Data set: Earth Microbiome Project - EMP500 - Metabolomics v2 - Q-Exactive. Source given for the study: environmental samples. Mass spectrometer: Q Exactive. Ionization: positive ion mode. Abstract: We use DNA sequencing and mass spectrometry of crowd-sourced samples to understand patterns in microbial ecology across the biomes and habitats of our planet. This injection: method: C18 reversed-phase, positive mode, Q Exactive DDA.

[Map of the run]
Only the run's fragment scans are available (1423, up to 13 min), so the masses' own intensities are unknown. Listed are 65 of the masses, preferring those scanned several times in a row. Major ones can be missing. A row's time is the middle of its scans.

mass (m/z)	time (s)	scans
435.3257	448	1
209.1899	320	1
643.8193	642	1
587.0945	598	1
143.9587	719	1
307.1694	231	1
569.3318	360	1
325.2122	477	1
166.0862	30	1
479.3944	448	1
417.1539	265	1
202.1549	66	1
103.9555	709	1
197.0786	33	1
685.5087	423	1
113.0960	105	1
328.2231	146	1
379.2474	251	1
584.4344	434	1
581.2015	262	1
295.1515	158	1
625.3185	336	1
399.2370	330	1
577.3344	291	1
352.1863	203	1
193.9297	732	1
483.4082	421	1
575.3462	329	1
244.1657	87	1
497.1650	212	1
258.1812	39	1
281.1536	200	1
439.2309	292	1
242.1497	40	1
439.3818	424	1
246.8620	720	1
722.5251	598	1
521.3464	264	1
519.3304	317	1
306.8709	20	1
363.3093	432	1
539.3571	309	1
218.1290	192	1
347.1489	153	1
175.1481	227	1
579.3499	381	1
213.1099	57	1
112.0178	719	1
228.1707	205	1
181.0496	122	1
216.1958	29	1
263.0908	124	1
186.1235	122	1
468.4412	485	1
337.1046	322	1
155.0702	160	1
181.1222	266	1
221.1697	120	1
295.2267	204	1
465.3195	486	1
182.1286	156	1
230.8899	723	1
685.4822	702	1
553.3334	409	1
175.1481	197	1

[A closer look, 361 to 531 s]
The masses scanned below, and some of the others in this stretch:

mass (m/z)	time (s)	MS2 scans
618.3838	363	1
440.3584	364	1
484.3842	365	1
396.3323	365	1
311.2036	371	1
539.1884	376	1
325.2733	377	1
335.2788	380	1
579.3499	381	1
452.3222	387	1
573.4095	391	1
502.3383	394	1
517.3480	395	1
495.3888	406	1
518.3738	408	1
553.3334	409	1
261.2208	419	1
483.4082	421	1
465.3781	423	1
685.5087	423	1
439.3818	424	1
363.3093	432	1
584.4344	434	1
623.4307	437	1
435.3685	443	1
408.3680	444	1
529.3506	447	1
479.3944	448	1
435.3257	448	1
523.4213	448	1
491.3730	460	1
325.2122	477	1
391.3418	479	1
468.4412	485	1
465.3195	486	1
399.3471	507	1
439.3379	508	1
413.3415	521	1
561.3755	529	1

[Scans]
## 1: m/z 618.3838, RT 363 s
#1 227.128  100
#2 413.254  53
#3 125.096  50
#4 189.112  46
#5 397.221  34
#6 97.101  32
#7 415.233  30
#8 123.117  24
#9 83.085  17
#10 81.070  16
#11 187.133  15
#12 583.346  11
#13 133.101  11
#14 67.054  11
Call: Ion formula probably C31H56NO11+.
Fragment ions: 583.346: C31H51O10+; 415.233: C21H35O8+; 413.254: C22H37O7+; 397.221: C21H33O7+; 227.128: C12H19O4+; 189.112: C9H17O4+; 187.133: C10H19O3+; 133.101: C10H13+; 125.096: C8H13O+; 123.117: C9H15+; 97.101: C7H13+; 83.085: C6H11+; 81.070: C6H9+; 67.054: C5H7+

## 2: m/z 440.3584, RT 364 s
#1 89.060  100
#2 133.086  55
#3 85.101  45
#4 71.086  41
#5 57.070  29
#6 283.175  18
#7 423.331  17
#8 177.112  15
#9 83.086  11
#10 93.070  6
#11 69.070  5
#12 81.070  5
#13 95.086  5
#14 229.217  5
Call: Tentatively CCCCCCCCCCOCCOCCOCCOCCOCCOCCO or a related isomer (C22H46O7, [M+NH4]+). Class: Organooxygen compounds.
Fragment ions: 423.331: C22H47O7+; 283.175: C12H27O7+; 229.217: C14H29O2+; 177.112: C8H17O4+; 133.086: C6H13O3+; 95.086: C7H11+; 93.070: C7H9+; 89.060: C4H9O2+; 85.101: C6H13+; 83.086: C6H11+; 81.070: C6H9+; 71.086: C5H11+; 69.070: C5H9+; 57.070: C4H9+

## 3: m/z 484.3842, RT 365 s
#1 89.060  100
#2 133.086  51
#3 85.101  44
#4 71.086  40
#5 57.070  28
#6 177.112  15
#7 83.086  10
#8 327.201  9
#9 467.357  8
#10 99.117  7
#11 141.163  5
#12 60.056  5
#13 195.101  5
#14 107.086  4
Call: Tentatively CCCCCCCCCCOCCOCCOCCOCCOCCOCCOCCO or a related isomer (C24H50O8, [M+NH4]+). Class: Organooxygen compounds.
Fragment ions: 467.357: C24H51O8+; 327.201: C14H31O8+; 195.101: C11H15O3+; 177.112: C8H17O4+; 133.086: C6H13O3+; 107.086: C8H11+; 99.117: C7H15+; 89.060: C4H9O2+; 85.101: C6H13+; 83.086: C6H11+; 71.086: C5H11+; 57.070: C4H9+

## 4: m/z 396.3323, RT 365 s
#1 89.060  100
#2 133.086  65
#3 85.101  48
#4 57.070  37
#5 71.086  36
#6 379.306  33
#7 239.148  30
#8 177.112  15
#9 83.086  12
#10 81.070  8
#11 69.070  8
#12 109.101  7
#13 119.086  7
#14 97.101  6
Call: Tentatively 2-[2-[2-[2-(2-decoxyethoxy)ethoxy]ethoxy]ethoxy]ethanol, CCCCCCCCCCOCCOCCOCCOCCOCCO or a related isomer (C20H42O6, [M+NH4]+). Class: Organooxygen compounds.
Fragment ions: 379.306: C20H43O6+; 239.148: C10H23O6+; 177.112: C8H17O4+; 133.086: C6H13O3+; 119.086: C9H11+; 109.101: C8H13+; 97.101: C7H13+; 89.060: C4H9O2+; 85.101: C6H13+; 83.086: C6H11+; 81.070: C6H9+; 71.086: C5H11+; 69.070: C5H9+; 57.070: C4H9+

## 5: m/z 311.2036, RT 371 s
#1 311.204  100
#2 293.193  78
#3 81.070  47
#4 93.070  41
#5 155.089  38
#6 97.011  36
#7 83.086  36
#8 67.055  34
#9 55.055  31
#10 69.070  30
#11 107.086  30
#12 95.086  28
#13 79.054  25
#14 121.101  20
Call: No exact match. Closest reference: FA 18:3;O ([M+H]+ 295.2268), shifted by +15.9772 (+S -O). So [M+H]+ of C18H30O2S. Treat the relationship as a lead only.
Fragment ions: 311.204: C18H31O2S+ precursor; 293.193: C18H29OS+; 121.101: C9H13+; 107.086: C8H11+; 97.011: C5H5S+; 95.086: C7H11+; 93.070: C7H9+; 83.086: C6H11+; 81.070: C6H9+; 79.054: C6H7+; 69.070: C5H9+; 67.055: C5H7+; 55.055: C4H7+

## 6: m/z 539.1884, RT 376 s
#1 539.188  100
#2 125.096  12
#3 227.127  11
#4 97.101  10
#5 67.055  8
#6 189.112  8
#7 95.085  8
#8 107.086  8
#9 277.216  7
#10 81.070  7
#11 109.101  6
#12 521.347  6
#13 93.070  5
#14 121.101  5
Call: C27H32NaO10+; most likely C27H32O10 as [M+Na]+. No structure assigned. Class: Benzene and substituted derivatives. Another ion of the same compound would help confirm this.
Fragment ions: 539.188: C27H32NaO10+ precursor; 227.127: C12H19O4+; 189.112: C9H17O4+; 125.096: C8H13O+; 121.101: C9H13+; 109.101: C8H13+; 107.086: C8H11+; 97.101: C7H13+; 95.085: C7H11+; 93.070: C7H9+; 81.070: C6H9+; 67.055: C5H7+

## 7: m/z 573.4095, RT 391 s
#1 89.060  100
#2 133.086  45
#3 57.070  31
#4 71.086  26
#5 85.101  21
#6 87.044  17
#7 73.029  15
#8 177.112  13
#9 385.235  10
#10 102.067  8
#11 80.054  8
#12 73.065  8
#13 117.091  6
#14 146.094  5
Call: Fragments with one fitting formula: 133.086 C6H13O3+, 117.091 C6H13O2+, 89.060 C4H9O2+, 87.044 C4H7O2+, 85.101 C6H13+, 73.065 C4H9O+, 73.029 C3H5O2+, 71.086 C5H11+, 57.070 C4H9+. No formula scored well. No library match.

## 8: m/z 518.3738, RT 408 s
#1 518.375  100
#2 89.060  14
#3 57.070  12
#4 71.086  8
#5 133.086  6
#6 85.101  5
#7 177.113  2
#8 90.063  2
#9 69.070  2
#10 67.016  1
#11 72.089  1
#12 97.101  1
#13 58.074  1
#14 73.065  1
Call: Fragments with one fitting formula: 133.086 C6H13O3+, 97.101 C7H13+, 89.060 C4H9O2+, 85.101 C6H13+, 73.065 C4H9O+, 71.086 C5H11+, 69.070 C5H9+, 57.070 C4H9+. No formula scored well. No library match.

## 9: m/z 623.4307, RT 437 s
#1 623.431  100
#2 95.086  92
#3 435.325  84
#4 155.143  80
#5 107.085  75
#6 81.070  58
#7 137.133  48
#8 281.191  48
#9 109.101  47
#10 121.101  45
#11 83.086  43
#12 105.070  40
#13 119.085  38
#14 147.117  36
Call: The ion is C39H59O6+.
Fragment ions: 623.431: C39H59O6+ precursor; 435.325: C30H43O2+; 281.191: C20H25O+; 155.143: C10H19O+; 147.117: C11H15+; 137.133: C10H17+; 121.101: C9H13+; 119.085: C9H11+; 109.101: C8H13+; 107.085: C8H11+; 105.070: C8H9+; 95.086: C7H11+; 83.086: C6H11+; 81.070: C6H9+

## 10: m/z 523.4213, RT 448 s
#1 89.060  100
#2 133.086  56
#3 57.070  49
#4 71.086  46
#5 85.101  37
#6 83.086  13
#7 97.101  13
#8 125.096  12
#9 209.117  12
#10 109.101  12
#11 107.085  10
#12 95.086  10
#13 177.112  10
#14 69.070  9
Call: C28H59O8+; most likely C28H58O8 as [M+H]+. No structure assigned. Class: Organooxygen compounds.
Fragment ions: 209.117: C12H17O3+; 125.096: C8H13O+; 109.101: C8H13+; 107.085: C8H11+; 97.101: C7H13+; 95.086: C7H11+; 85.101: C6H13+; 83.086: C6H11+; 71.086: C5H11+; 69.070: C5H9+; 57.070: C4H9+
Structure candidates for C28H58O8 [M+H]+, most likely first: CCCCCCCCCCCCCCOCCOCCOCCOCCOCCOCCOCCO, p=48%; CCCCCCCCCCCC(C)COCCOCCOCCOCCOCCOCCOCCO (in silico), p=3%; something else, p=49%

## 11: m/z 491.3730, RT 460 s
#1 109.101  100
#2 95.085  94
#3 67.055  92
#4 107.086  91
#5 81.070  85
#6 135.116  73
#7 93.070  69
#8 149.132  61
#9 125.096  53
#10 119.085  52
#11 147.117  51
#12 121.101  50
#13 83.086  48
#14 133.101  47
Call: The ion is C30H51O5+.
Fragment ions: 149.132: C11H17+; 147.117: C11H15+; 135.116: C10H15+; 133.101: C10H13+; 125.096: C8H13O+; 121.101: C9H13+; 119.085: C9H11+; 109.101: C8H13+; 107.086: C8H11+; 95.085: C7H11+; 93.070: C7H9+; 83.086: C6H11+; 81.070: C6H9+; 67.055: C5H7+

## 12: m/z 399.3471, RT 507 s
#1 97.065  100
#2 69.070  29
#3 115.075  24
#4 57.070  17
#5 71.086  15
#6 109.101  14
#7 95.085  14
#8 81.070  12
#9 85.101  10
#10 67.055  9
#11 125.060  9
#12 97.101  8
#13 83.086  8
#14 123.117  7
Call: C24H47O4+; most likely C24H46O4 as [M+H]+. No structure assigned.
Fragment ions: 125.060: C7H9O2+; 123.117: C9H15+; 115.075: C6H11O2+; 109.101: C8H13+; 97.101: C7H13+; 97.065: C6H9O+; 95.085: C7H11+; 85.101: C6H13+; 83.086: C6H11+; 81.070: C6H9+; 71.086: C5H11+; 69.070: C5H9+; 67.055: C5H7+; 57.070: C4H9+

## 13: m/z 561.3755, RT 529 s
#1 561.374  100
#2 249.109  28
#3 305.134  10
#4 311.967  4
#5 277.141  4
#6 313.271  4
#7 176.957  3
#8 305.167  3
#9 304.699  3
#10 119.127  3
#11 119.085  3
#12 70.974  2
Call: C31H54NaO7+; most likely C31H54O7 as [M+Na]+. No structure assigned. Class: Glycerolipids. Another ion of the same compound would help confirm this.
Fragment ions: 561.374: C31H54NaO7+ precursor; 277.141: C14H22NaO4+; 249.109: C12H18NaO4+; 119.085: C9H11+

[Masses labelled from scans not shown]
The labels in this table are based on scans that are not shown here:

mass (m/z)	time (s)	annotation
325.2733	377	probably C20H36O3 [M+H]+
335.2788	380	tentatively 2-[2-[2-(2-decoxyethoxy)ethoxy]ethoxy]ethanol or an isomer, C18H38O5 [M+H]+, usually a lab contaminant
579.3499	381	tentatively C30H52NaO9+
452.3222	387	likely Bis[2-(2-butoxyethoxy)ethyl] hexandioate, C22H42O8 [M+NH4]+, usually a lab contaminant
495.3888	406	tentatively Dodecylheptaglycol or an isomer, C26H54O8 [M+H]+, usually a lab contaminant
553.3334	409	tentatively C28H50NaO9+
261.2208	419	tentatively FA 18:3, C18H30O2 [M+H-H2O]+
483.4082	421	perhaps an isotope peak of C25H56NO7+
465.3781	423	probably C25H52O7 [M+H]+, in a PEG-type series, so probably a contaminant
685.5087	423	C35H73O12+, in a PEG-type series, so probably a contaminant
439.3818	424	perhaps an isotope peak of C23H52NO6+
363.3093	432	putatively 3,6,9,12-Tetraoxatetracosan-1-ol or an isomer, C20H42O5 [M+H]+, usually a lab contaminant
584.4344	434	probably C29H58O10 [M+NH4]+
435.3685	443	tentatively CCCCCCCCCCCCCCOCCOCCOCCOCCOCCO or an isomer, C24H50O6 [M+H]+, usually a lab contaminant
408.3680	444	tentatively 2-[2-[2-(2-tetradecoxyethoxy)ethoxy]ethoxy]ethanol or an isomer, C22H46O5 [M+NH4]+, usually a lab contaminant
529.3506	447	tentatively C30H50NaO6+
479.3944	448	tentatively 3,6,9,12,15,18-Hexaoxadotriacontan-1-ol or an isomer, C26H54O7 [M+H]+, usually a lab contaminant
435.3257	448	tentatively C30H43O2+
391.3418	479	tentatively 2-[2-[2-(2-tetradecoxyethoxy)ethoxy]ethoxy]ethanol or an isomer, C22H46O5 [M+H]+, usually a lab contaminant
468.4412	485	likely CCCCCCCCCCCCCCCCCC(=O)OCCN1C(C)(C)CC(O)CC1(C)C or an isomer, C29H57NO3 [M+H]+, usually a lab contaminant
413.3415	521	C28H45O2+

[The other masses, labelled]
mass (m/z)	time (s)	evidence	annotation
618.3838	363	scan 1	tentatively C31H56NO11+
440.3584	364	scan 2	tentatively CCCCCCCCCCOCCOCCOCCOCCOCCOCCO or an isomer, C22H46O7 [M+NH4]+, usually a lab contaminant
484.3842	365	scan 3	tentatively CCCCCCCCCCOCCOCCOCCOCCOCCOCCOCCO or an isomer, C24H50O8 [M+NH4]+, usually a lab contaminant
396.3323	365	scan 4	tentatively 2-[2-[2-[2-(2-decoxyethoxy)ethoxy]ethoxy]ethoxy]ethanol or an isomer, C20H42O6 [M+NH4]+, usually a lab contaminant
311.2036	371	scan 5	probably C18H30O2S [M+H]+
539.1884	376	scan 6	probably C27H32O10 [M+Na]+
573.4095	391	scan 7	unlabelled
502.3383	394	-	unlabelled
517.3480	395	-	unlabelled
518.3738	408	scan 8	unlabelled
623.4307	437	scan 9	C39H59O6+
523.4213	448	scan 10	probably C28H58O8 [M+H]+, in a PEG-type series, so probably a contaminant
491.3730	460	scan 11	C30H51O5+
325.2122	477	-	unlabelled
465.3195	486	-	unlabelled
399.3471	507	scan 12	probably C24H46O4 [M+H]+
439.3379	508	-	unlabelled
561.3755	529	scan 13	probably C31H54O7 [M+Na]+